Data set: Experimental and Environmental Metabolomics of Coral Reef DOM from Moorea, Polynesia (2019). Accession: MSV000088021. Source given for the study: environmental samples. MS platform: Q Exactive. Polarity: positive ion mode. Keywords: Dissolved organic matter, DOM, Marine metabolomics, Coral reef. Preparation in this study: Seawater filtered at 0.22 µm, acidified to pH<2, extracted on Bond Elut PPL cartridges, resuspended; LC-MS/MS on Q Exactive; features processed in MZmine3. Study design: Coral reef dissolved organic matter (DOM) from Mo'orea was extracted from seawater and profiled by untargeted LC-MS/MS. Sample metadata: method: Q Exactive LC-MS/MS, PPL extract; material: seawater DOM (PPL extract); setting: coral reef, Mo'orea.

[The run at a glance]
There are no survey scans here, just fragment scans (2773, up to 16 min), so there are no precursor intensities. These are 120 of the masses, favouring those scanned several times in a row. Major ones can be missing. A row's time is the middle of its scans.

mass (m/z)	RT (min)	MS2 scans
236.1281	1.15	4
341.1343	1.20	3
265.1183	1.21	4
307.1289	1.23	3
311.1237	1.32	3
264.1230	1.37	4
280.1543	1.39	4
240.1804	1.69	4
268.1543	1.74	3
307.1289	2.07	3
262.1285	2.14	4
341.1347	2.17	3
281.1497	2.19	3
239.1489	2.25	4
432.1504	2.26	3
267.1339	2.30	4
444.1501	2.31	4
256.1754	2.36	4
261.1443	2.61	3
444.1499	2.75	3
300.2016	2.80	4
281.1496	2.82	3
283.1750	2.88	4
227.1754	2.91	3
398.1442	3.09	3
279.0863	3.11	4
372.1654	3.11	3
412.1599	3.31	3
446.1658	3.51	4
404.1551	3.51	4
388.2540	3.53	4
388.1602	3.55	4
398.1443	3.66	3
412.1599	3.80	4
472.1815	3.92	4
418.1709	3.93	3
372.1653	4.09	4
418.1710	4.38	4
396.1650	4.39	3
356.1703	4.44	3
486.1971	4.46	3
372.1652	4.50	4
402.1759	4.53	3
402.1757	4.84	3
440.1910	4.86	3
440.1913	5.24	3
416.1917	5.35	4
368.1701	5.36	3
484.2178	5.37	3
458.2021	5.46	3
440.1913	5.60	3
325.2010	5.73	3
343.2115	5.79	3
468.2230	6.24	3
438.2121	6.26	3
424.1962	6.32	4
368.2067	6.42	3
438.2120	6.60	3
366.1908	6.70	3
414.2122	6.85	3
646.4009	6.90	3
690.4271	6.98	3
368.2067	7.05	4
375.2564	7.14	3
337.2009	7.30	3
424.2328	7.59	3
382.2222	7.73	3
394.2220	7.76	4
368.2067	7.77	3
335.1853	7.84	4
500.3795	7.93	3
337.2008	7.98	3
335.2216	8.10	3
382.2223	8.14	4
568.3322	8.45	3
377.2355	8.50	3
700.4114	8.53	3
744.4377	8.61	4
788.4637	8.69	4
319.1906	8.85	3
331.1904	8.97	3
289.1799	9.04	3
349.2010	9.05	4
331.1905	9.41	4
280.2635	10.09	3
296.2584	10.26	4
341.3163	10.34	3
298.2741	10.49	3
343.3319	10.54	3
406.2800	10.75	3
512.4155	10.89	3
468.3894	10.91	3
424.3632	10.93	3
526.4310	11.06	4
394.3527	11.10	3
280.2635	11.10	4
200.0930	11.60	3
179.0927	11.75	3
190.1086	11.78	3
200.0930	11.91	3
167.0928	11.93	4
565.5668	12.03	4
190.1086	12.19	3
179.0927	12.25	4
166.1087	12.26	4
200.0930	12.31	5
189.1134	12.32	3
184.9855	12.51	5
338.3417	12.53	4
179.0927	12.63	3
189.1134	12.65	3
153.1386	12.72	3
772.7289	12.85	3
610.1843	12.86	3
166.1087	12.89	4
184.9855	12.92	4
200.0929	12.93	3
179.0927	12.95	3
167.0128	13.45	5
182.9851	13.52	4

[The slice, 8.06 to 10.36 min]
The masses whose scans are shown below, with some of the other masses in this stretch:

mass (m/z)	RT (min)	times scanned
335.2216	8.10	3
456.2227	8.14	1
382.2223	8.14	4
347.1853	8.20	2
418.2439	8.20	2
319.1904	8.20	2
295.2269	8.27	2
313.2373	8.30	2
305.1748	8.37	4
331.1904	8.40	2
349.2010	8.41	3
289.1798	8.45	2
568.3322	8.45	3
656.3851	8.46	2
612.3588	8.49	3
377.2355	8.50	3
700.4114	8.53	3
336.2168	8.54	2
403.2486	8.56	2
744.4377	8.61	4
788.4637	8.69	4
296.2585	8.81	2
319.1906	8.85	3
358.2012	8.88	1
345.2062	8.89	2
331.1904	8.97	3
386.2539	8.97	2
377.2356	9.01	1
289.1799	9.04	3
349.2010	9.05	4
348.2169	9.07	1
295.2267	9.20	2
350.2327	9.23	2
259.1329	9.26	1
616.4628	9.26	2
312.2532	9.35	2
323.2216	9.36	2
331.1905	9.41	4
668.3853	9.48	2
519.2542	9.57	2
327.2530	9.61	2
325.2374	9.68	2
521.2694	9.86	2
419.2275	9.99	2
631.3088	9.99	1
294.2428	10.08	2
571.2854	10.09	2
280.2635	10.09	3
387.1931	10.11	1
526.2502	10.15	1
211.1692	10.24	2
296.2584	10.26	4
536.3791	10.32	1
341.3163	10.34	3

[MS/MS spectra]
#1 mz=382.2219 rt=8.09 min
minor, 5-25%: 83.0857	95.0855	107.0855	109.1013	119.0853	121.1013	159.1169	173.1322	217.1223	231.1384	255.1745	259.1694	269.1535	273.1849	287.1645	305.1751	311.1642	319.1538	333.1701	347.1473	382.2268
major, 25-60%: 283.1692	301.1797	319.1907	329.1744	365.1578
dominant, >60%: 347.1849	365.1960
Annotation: C20H32NO6+; most likely C20H28O6 as [M+NH4]+. No structure assigned. (p = 0.99).
Fragment ions:
382.2268: C20H32NO6+ precursor
365.1960: C20H29O6+ (loss of NH3)
347.1849: C20H27O5+ (loss of H2O + NH3)
333.1701: C19H25O5+
329.1744: C20H25O4+ (loss of 2 H2O + NH3)
319.1907: C19H27O4+ (loss of CH5NO2)
319.1538: C18H23O5+
311.1642: C20H23O3+
305.1751: C18H25O4+ (loss of C2H7NO2)
301.1797: C19H25O3+
287.1645: C18H23O3+
283.1692: C19H23O2+
273.1849: C18H25O2+ (loss of C2H7NO4)
269.1535: C18H21O2+
259.1694: C17H23O2+ (loss of C3H9NO4)
255.1745: C18H23O+
231.1384: C15H19O2+ (loss of C5H13NO4)
217.1223: C14H17O2+ (loss of C6H15NO4)
173.1322: C13H17+
159.1169: C12H15+
121.1013: C9H13+
119.0853: C9H11+
109.1013: C8H13+
107.0855: C8H11+
95.0855: C7H11+
83.0857: C6H11+

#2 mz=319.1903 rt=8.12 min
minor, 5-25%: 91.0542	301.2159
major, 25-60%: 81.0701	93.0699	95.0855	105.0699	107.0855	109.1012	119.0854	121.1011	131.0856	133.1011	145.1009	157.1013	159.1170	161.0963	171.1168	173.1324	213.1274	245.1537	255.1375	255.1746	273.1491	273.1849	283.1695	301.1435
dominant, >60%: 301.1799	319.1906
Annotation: Ion formula C19H27O4+; adduct and structure open. (p = 1.00).
Fragment ions:
319.1906: C19H27O4+ precursor
301.1799: C19H25O3+ (loss of H2O)
283.1695: C19H23O2+ (loss of 2 H2O)
273.1849: C18H25O2+ (loss of CH2O2)
273.1491: C17H21O3+ (loss of C2H6O)
255.1746: C18H23O+ (loss of CH2O2 + H2O)
255.1375: C17H19O2+
245.1537: C16H21O2+ (loss of C3H6O2)
213.1274: C15H17O+ (loss of C4H10O3)
173.1324: C13H17+ (loss of C6H10O4)
171.1168: C13H15+ (loss of C6H12O4)
161.0963: C11H13O+ (loss of C8H14O3)
159.1170: C12H15+ (loss of C7H12O4)
157.1013: C12H13+ (loss of C7H14O4)
145.1009: C11H13+ (loss of C8H14O4)
133.1011: C10H13+ (loss of C9H14O4)
131.0856: C10H11+ (loss of C9H16O4)
121.1011: C9H13+ (loss of C10H14O4)
119.0854: C9H11+
109.1012: C8H13+
107.0855: C8H11+
105.0699: C8H9+
95.0855: C7H11+
93.0699: C7H9+
91.0542: C7H7+
81.0701: C6H9+

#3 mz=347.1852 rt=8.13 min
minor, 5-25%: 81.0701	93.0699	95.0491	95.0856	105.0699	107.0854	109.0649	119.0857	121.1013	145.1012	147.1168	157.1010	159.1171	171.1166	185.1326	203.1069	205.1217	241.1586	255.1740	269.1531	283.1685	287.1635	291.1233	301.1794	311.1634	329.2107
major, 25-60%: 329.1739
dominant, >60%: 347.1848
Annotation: Ion formula C20H27O5+; adduct and structure open. (p = 1.00).
Fragment ions:
347.1848: C20H27O5+ precursor
329.1739: C20H25O4+ (loss of H2O)
311.1634: C20H23O3+ (loss of 2 H2O)
301.1794: C19H25O3+ (loss of CH2O2)
291.1233: C16H19O5+ (loss of C4H8)
287.1635: C18H23O3+ (loss of C2H4O2)
283.1685: C19H23O2+ (loss of CH2O2 + H2O)
269.1531: C18H21O2+ (loss of C2H6O3)
255.1740: C18H23O+ (loss of C2H4O4)
241.1586: C17H21O+ (loss of C3H6O4)
205.1217: C13H17O2+ (loss of C7H10O3)
203.1069: C13H15O2+ (loss of C7H12O3)
185.1326: C14H17+ (loss of C6H10O5)
171.1166: C13H15+ (loss of C7H12O5)
159.1171: C12H15+ (loss of C8H12O5)
157.1010: C12H13+ (loss of C8H14O5)
147.1168: C11H15+
145.1012: C11H13+
121.1013: C9H13+
119.0857: C9H11+
109.0649: C7H9O+
107.0854: C8H11+
105.0699: C8H9+
95.0856: C7H11+
95.0491: C6H7O+
93.0699: C7H9+
81.0701: C6H9+

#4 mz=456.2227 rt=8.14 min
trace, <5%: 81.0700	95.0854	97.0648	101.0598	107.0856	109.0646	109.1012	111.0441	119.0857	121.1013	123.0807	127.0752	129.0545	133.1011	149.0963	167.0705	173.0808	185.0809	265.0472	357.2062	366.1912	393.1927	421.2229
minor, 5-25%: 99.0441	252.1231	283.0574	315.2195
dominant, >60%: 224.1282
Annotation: Ion formula probably C22H34NO9+. (p = 0.56).
Fragment ions:
366.1912: C19H28NO6+ (loss of C3H6O3)
252.1231: C13H18NO4+
224.1282: C12H18NO3+
173.0808: C8H13O4+
167.0705: C9H11O3+
123.0807: C8H11O+
101.0598: C5H9O2+
99.0441: C5H7O2+
81.0700: C6H9+

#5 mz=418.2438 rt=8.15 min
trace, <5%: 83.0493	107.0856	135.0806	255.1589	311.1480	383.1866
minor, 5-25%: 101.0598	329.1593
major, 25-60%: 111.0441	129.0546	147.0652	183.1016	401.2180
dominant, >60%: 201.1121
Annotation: Ion formula C20H36NO8+; adduct and structure open. (p = 1.00).
Fragment ions:
401.2180: C20H33O8+ (loss of NH3)
329.1593: C16H25O7+ (loss of C4H11NO)
255.1589: C14H23O4+ (loss of C6H13NO4)
201.1121: C10H17O4+
183.1016: C10H15O3+
147.0652: C6H11O4+
129.0546: C6H9O3+
111.0441: C6H7O2+
101.0598: C5H9O2+
83.0493: C5H7O+

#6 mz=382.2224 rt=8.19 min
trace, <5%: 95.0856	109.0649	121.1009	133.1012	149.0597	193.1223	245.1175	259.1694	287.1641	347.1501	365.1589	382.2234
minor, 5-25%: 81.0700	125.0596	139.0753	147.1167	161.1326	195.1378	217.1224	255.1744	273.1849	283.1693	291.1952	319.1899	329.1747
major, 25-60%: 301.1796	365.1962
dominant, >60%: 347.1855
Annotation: C20H32NO6+; most likely C20H28O6 as [M+NH4]+. No structure assigned. (p = 0.99).
Fragment ions:
382.2234: C20H32NO6+ precursor
365.1962: C20H29O6+ (loss of NH3)
347.1855: C20H27O5+ (loss of H2O + NH3)
329.1747: C20H25O4+ (loss of 2 H2O + NH3)
319.1899: C19H27O4+ (loss of CH5NO2)
301.1796: C19H25O3+
291.1952: C18H27O3+ (loss of C2H5NO3)
287.1641: C18H23O3+
283.1693: C19H23O2+
273.1849: C18H25O2+ (loss of C2H7NO4)
259.1694: C17H23O2+ (loss of C3H9NO4)
255.1744: C18H23O+
217.1224: C14H17O2+ (loss of C6H15NO4)
195.1378: C12H19O2+ (loss of C8H13NO4)
161.1326: C12H17+
149.0597: C9H9O2+
147.1167: C11H15+
139.0753: C8H11O2+
133.1012: C10H13+
125.0596: C7H9O2+
109.0649: C7H9O+
81.0700: C6H9+

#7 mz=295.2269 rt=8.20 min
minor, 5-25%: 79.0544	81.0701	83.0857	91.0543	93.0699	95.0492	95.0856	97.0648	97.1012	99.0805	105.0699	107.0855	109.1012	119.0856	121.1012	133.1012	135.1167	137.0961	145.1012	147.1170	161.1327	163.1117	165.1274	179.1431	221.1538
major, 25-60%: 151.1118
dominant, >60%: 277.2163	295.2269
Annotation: Ion formula C18H31O3+; adduct and structure open. (p = 1.00).
Fragment ions:
295.2269: C18H31O3+ precursor
277.2163: C18H29O2+ (loss of H2O)
221.1538: C14H21O2+ (loss of C4H10O)
179.1431: C12H19O+ (loss of C6H12O2)
165.1274: C11H17O+ (loss of C7H14O2)
163.1117: C11H15O+ (loss of C7H16O2)
161.1327: C12H17+ (loss of C6H14O3)
151.1118: C10H15O+ (loss of C8H16O2)
147.1170: C11H15+ (loss of C7H16O3)
145.1012: C11H13+
137.0961: C9H13O+ (loss of C9H18O2)
135.1167: C10H15+ (loss of C8H16O3)
133.1012: C10H13+ (loss of C8H18O3)
121.1012: C9H13+ (loss of C9H18O3)
119.0856: C9H11+ (loss of C9H20O3)
109.1012: C8H13+ (loss of C10H18O3)
107.0855: C8H11+ (loss of C10H20O3)
105.0699: C8H9+ (loss of C10H22O3)
99.0805: C6H11O+ (loss of C12H20O2)
97.1012: C7H13+ (loss of C11H18O3)
97.0648: C6H9O+ (loss of C12H22O2)
95.0856: C7H11+
95.0492: C6H7O+
93.0699: C7H9+
91.0543: C7H7+
83.0857: C6H11+
81.0701: C6H9+
79.0544: C6H7+

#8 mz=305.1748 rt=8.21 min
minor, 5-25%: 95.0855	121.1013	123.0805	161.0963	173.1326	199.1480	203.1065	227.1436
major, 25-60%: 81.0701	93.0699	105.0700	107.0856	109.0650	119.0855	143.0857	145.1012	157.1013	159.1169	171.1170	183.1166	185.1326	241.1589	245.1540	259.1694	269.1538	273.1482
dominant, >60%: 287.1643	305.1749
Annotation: Ion formula C18H25O4+; adduct and structure open. (p = 1.00).
Fragment ions:
305.1749: C18H25O4+ precursor
287.1643: C18H23O3+ (loss of H2O)
273.1482: C17H21O3+ (loss of CH4O)
269.1538: C18H21O2+ (loss of 2 H2O)
259.1694: C17H23O2+ (loss of CH2O2)
245.1540: C16H21O2+ (loss of C2H4O2)
241.1589: C17H21O+ (loss of CH2O2 + H2O)
227.1436: C16H19O+ (loss of C2H6O3)
203.1065: C13H15O2+ (loss of C5H10O2)
199.1480: C15H19+ (loss of C3H6O4)
185.1326: C14H17+ (loss of C4H8O4)
183.1166: C14H15+ (loss of C4H10O4)
173.1326: C13H17+ (loss of C5H8O4)
171.1170: C13H15+ (loss of C5H10O4)
161.0963: C11H13O+ (loss of C7H12O3)
159.1169: C12H15+ (loss of C6H10O4)
157.1013: C12H13+ (loss of C6H12O4)
145.1012: C11H13+ (loss of C7H12O4)
143.0857: C11H11+ (loss of C7H14O4)
123.0805: C8H11O+ (loss of C10H14O3)
121.1013: C9H13+ (loss of C9H12O4)
119.0855: C9H11+ (loss of C9H14O4)
109.0650: C7H9O+ (loss of C11H16O3)
107.0856: C8H11+ (loss of C10H14O4)
105.0700: C8H9+
95.0855: C7H11+
93.0699: C7H9+
81.0701: C6H9+

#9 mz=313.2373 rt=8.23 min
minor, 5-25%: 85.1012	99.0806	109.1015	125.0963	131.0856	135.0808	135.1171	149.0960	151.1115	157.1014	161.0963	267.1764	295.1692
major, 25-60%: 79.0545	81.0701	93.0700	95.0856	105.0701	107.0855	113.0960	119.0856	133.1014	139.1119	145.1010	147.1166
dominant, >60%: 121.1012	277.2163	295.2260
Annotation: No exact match. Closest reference: FA 18:2;O3 ([M+H-H2O]+ 311.2217), shifted by +2.0157 (+H2). (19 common, 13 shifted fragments) Ion formula C18H33O4+. The formula is firmer than the structure.
Fragment ions:
295.2260: C18H31O3+ (loss of H2O)
277.2163: C18H29O2+ (loss of 2 H2O)
151.1115: C10H15O+ (loss of C8H18O3)
149.0960: C10H13O+
147.1166: C11H15+
145.1010: C11H13+
139.1119: C9H15O+ (loss of C9H18O3)
135.1171: C10H15+ (loss of C8H18O4)
135.0808: C9H11O+
133.1014: C10H13+
131.0856: C10H11+
125.0963: C8H13O+ (loss of C10H20O3)
121.1012: C9H13+ (loss of C9H20O4)
119.0856: C9H11+
113.0960: C7H13O+
109.1015: C8H13+
107.0855: C8H11+
105.0701: C8H9+
99.0806: C6H11O+
95.0856: C7H11+
93.0700: C7H9+
85.1012: C6H13+
81.0701: C6H9+
79.0545: C6H7+

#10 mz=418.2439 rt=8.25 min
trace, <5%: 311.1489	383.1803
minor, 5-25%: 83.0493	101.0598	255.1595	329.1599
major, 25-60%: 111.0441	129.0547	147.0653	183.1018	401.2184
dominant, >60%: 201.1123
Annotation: Ion formula C20H36NO8+; adduct and structure open. (p = 1.00).
Fragment ions:
401.2184: C20H33O8+ (loss of NH3)
329.1599: C16H25O7+ (loss of C4H11NO)
255.1595: C14H23O4+ (loss of C6H13NO4)
201.1123: C10H17O4+
183.1018: C10H15O3+
147.0653: C6H11O4+
129.0547: C6H9O3+
111.0441: C6H7O2+
101.0598: C5H9O2+
83.0493: C5H7O+

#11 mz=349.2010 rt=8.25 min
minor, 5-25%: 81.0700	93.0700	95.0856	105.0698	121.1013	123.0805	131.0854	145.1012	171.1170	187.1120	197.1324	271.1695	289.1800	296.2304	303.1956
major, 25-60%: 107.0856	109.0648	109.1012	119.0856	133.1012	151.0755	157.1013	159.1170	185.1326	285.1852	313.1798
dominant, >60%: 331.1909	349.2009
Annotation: C20H29O5+; most likely C20H28O5 as [M+H]+. No structure assigned. (p = 0.89).
Fragment ions:
349.2009: C20H29O5+ precursor
331.1909: C20H27O4+ (loss of H2O)
313.1798: C20H25O3+ (loss of 2 H2O)
303.1956: C19H27O3+ (loss of CH2O2)
289.1800: C18H25O3+ (loss of C2H4O2)
285.1852: C19H25O2+ (loss of CH2O2 + H2O)
271.1695: C18H23O2+ (loss of C2H6O3)
197.1324: C15H17+ (loss of C5H12O5)
187.1120: C13H15O+ (loss of C7H14O4)
185.1326: C14H17+ (loss of C6H12O5)
171.1170: C13H15+ (loss of C7H14O5)
159.1170: C12H15+ (loss of C8H14O5)
157.1013: C12H13+ (loss of C8H16O5)
151.0755: C9H11O2+ (loss of C11H18O3)
145.1012: C11H13+
133.1012: C10H13+
131.0854: C10H11+
123.0805: C8H11O+
121.1013: C9H13+
119.0856: C9H11+
109.1012: C8H13+
109.0648: C7H9O+
107.0856: C8H11+
105.0698: C8H9+
95.0856: C7H11+
93.0700: C7H9+
81.0700: C6H9+

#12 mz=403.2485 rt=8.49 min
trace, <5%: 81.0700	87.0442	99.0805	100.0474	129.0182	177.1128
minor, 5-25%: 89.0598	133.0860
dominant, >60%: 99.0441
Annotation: Level 4: C24H35O5+.
Fragment ions:
99.0441: C5H7O2+

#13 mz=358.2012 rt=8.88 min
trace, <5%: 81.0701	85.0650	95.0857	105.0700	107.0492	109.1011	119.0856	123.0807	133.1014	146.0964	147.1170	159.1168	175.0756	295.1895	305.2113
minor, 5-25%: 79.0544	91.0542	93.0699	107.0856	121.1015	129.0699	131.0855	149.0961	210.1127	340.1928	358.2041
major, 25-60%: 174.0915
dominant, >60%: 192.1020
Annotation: Ion formula C21H28NO4+; adduct and structure open. (p = 0.99).
Fragment ions:
358.2041: C21H28NO4+ precursor
210.1127: C11H16NO3+ (loss of C10H12O)
192.1020: C11H14NO2+ (loss of C10H14O2)
174.0915: C11H12NO+ (loss of C10H16O3)
149.0961: C10H13O+
131.0855: C10H11+
129.0699: C10H9+
121.1015: C9H13+
107.0856: C8H11+
107.0492: C7H7O+
105.0700: C8H9+
95.0857: C7H11+
93.0699: C7H9+
91.0542: C7H7+
81.0701: C6H9+
79.0544: C6H7+

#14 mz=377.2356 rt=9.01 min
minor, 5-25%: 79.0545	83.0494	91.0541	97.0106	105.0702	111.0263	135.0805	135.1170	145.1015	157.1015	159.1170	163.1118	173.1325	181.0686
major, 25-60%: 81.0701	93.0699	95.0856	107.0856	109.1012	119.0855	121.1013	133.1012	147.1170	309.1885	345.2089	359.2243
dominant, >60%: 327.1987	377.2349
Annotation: Ion formula probably C19H37O5S+. This spectrum alone may not be enough to confirm it. (p = 0.51).
Fragment ions:
377.2349: C19H37O5S+ precursor
359.2243: C19H35O4S+ (loss of H2O)
345.2089: C18H33O4S+ (loss of CH4O)
327.1987: C18H31O3S+
309.1885: C18H29O2S+
181.0686: C10H13OS+
173.1325: C13H17+
163.1118: C11H15O+
159.1170: C12H15+
157.1015: C12H13+
147.1170: C11H15+
145.1015: C11H13+
135.1170: C10H15+
135.0805: C9H11O+
133.1012: C10H13+
121.1013: C9H13+
119.0855: C9H11+
111.0263: C6H7S+
109.1012: C8H13+
107.0856: C8H11+
105.0702: C8H9+
97.0106: C5H5S+
95.0856: C7H11+
93.0699: C7H9+
91.0541: C7H7+
83.0494: C5H7O+
81.0701: C6H9+
79.0545: C6H7+

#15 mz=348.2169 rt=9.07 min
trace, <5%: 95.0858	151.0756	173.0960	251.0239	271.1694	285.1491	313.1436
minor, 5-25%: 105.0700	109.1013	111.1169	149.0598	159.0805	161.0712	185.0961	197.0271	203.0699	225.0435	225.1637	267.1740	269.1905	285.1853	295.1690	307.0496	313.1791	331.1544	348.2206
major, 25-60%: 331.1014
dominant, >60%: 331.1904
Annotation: C20H30NO4+; most likely C20H26O4 as [M+NH4]+. No structure assigned. (p = 0.96).
Fragment ions:
348.2206: C20H30NO4+ precursor
331.1904: C20H27O4+ (loss of NH3)
313.1791: C20H25O3+ (loss of H2O + NH3)
295.1690: C20H23O2+ (loss of 2 H2O + NH3)
285.1853: C19H25O2+ (loss of CH5NO2)
285.1491: C18H21O3+
271.1694: C18H23O2+ (loss of C2H7NO2)
269.1905: C19H25O+ (loss of CH5NO3)
267.1740: C19H23O+
225.1637: C17H21+ (loss of C3H9NO4)
203.0699: C12H11O3+ (loss of C8H19NO)
185.0961: C13H13O+ (loss of C7H17NO3)
173.0960: C12H13O+ (loss of C8H17NO3)
159.0805: C11H11O+ (loss of C9H19NO3)
151.0756: C9H11O2+ (loss of C11H19NO2)
149.0598: C9H9O2+ (loss of C11H21NO2)
111.1169: C8H15+
109.1013: C8H13+
105.0700: C8H9+
95.0858: C7H11+

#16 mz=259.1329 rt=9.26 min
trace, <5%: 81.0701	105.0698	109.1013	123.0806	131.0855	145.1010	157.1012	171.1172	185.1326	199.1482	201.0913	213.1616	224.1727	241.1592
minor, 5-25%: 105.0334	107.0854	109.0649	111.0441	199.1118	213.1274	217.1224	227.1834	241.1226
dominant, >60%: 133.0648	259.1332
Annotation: Ion formula C16H19O3+; adduct and structure open. (p = 0.99).
Fragment ions:
259.1332: C16H19O3+ precursor
241.1226: C16H17O2+ (loss of H2O)
217.1224: C14H17O2+ (loss of C2H2O)
213.1274: C15H17O+ (loss of CH2O2)
199.1118: C14H15O+ (loss of C2H4O2)
133.0648: C9H9O+ (loss of C7H10O2)
111.0441: C6H7O2+ (loss of C10H12O)
109.0649: C7H9O+ (loss of C9H10O2)
107.0854: C8H11+ (loss of C8H8O3)
105.0334: C7H5O+ (loss of C9H14O2)

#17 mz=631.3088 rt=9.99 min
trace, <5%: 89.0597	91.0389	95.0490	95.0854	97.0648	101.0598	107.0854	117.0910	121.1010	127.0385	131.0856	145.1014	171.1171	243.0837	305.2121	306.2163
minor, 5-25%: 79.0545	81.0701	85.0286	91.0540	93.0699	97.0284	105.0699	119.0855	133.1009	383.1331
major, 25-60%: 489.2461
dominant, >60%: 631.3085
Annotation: Ion formula probably C32H48NaO11+. (p = 0.55).
Fragment ions:
631.3085: C32H48NaO11+ precursor
489.2461: C25H38NaO8+ (loss of C7H10O3)
383.1331: C18H23O9+
305.2121: C19H29O3+
243.0837: C9H16NaO6+
171.1171: C13H15+
145.1014: C11H13+
133.1009: C10H13+
131.0856: C10H11+
127.0385: C6H7O3+
121.1010: C9H13+
119.0855: C9H11+
117.0910: C6H13O2+
107.0854: C8H11+
105.0699: C8H9+
101.0598: C5H9O2+
97.0648: C6H9O+
97.0284: C5H5O2+
95.0854: C7H11+
95.0490: C6H7O+
93.0699: C7H9+
91.0540: C7H7+
91.0389: C3H7O3+
89.0597: C4H9O2+
85.0286: C4H5O2+
81.0701: C6H9+
79.0545: C6H7+

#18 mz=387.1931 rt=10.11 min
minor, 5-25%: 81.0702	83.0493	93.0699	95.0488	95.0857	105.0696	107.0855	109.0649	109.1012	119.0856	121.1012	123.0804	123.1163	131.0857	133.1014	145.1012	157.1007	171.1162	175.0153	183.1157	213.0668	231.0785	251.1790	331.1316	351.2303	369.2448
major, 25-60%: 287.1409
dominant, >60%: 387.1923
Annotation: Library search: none. Candidate ion formulas, none certain: C19H32O6P+ 0.33. Losses from the precursor: C4H8 to 331.1316. Small ions: 145.1012 C11H13+, 133.1014 C10H13+, 131.0857 C10H11+, 123.0804 C8H11O+, 121.1012 C9H13+, 119.0856 C9H11+, 109.1012 C8H13+, 109.0649 C7H9O+, 107.0855 C8H11+, 105.0696 C8H9+, 95.0857 C7H11+, 95.0488 C6H7O+, 93.0699 C7H9+, 83.0493 C5H7O+, 81.0702 C6H9+.

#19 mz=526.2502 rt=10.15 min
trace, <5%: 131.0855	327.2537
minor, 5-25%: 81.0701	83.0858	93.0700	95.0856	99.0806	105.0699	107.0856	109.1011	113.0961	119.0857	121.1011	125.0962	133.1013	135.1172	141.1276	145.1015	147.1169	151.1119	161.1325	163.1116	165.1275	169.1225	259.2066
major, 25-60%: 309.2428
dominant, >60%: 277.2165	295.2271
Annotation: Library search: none. Candidate ion formulas, none certain: C22H40NO13+ 0.58. The first would be C22H36O13 as [M+NH4]+. If C22H40NO13+: assigned ions: 327.2537 C19H35O4+, 309.2428 C19H33O3+, 295.2271 C18H31O3+, 277.2165 C18H29O2+, 259.2066 C18H27O+, 169.1225 C10H17O2+, 165.1275 C11H17O+, 163.1116 C11H15O+, 161.1325 C12H17+, 151.1119 C10H15O+, 147.1169 C11H15+, 145.1015 C11H13+, 141.1276 C9H17O+, 135.1172 C10H15+, 133.1013 C10H13+, 131.0855 C10H11+, 125.0962 C8H13O+, 121.1011 C9H13+, 119.0857 C9H11+, 113.0961 C7H13O+, 109.1011 C8H13+, 107.0856 C8H11+, 105.0699 C8H9+, 99.0806 C6H11O+, 95.0856 C7H11+, 93.0700 C7H9+, 83.0858 C6H11+, 81.0701 C6H9+.

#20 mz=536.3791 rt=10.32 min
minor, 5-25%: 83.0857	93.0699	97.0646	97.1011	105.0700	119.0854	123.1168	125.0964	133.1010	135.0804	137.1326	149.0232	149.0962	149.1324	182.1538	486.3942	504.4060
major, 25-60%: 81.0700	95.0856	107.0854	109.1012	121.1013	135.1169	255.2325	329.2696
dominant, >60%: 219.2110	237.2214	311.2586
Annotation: Ion formula probably C27H54NO9+. (p = 0.56).
Fragment ions:
329.2696: C19H37O4+
311.2586: C19H35O3+
255.2325: C16H31O2+
237.2214: C16H29O+
219.2110: C16H27+
182.1538: C11H20NO+
149.1324: C11H17+
149.0962: C10H13O+
149.0232: C8H5O3+
137.1326: C10H17+
135.1169: C10H15+
135.0804: C9H11O+
133.1010: C10H13+
125.0964: C8H13O+
123.1168: C9H15+
121.1013: C9H13+
119.0854: C9H11+
109.1012: C8H13+
107.0854: C8H11+
105.0700: C8H9+
97.1011: C7H13+
97.0646: C6H9O+
95.0856: C7H11+
93.0699: C7H9+
83.0857: C6H11+
81.0700: C6H9+

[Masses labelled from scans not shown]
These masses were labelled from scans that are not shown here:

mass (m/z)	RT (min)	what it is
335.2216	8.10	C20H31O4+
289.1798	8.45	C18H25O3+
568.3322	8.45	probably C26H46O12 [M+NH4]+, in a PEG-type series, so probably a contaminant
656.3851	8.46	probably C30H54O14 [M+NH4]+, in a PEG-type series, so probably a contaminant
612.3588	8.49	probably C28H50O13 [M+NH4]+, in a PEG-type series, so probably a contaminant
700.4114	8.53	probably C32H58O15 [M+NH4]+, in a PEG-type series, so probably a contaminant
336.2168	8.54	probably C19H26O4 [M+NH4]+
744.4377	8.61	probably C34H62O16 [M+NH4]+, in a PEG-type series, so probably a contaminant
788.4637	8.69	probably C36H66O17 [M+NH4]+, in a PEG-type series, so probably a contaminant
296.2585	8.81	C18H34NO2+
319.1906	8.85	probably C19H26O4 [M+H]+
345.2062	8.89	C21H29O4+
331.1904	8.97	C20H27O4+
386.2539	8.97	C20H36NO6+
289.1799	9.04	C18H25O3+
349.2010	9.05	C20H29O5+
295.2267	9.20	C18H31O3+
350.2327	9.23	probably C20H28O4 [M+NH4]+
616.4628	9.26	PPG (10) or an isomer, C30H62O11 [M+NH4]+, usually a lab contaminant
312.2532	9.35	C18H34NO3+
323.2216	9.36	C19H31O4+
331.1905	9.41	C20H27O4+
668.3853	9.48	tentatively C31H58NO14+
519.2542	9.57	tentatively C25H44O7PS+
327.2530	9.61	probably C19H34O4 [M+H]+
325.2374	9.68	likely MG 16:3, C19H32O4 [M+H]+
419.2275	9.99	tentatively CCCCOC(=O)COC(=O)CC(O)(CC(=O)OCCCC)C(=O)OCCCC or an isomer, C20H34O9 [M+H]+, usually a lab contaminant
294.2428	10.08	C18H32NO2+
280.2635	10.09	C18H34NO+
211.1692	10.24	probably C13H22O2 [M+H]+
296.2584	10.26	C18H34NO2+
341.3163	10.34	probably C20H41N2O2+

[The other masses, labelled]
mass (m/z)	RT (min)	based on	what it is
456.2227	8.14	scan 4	tentatively C22H34NO9+
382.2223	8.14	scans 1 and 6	probably C20H28O6 [M+NH4]+
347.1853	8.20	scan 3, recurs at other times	C20H27O5+ (perhaps background, or a peak's tail)
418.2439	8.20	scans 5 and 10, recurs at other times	C20H36NO8+ (perhaps background, or a peak's tail)
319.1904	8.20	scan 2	C19H27O4+
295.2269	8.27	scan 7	C18H31O3+
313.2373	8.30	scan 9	C18H33O4+
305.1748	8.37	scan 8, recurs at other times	C18H25O4+ (perhaps background, or a peak's tail)
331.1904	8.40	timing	probably [M+H-H2O]+ of the molecule that gives 349.2010 (C20H28O5)
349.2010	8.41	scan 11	probably C20H28O5 [M+H]+
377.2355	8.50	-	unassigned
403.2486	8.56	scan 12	C24H35O5+
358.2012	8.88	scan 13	C21H28NO4+
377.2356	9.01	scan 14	tentatively C19H37O5S+
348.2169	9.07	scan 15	probably C20H26O4 [M+NH4]+
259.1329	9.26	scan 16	C16H19O3+
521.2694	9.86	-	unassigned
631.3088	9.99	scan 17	tentatively C32H48NaO11+
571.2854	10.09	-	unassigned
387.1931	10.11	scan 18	unassigned
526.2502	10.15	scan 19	unassigned
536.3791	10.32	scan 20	tentatively C27H54NO9+

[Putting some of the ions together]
- At 8.41 min, 2 masses probably come from one molecule, C20H28O5: 349.2010 [M+H]+ and 331.1904 [M+H-H2O]+.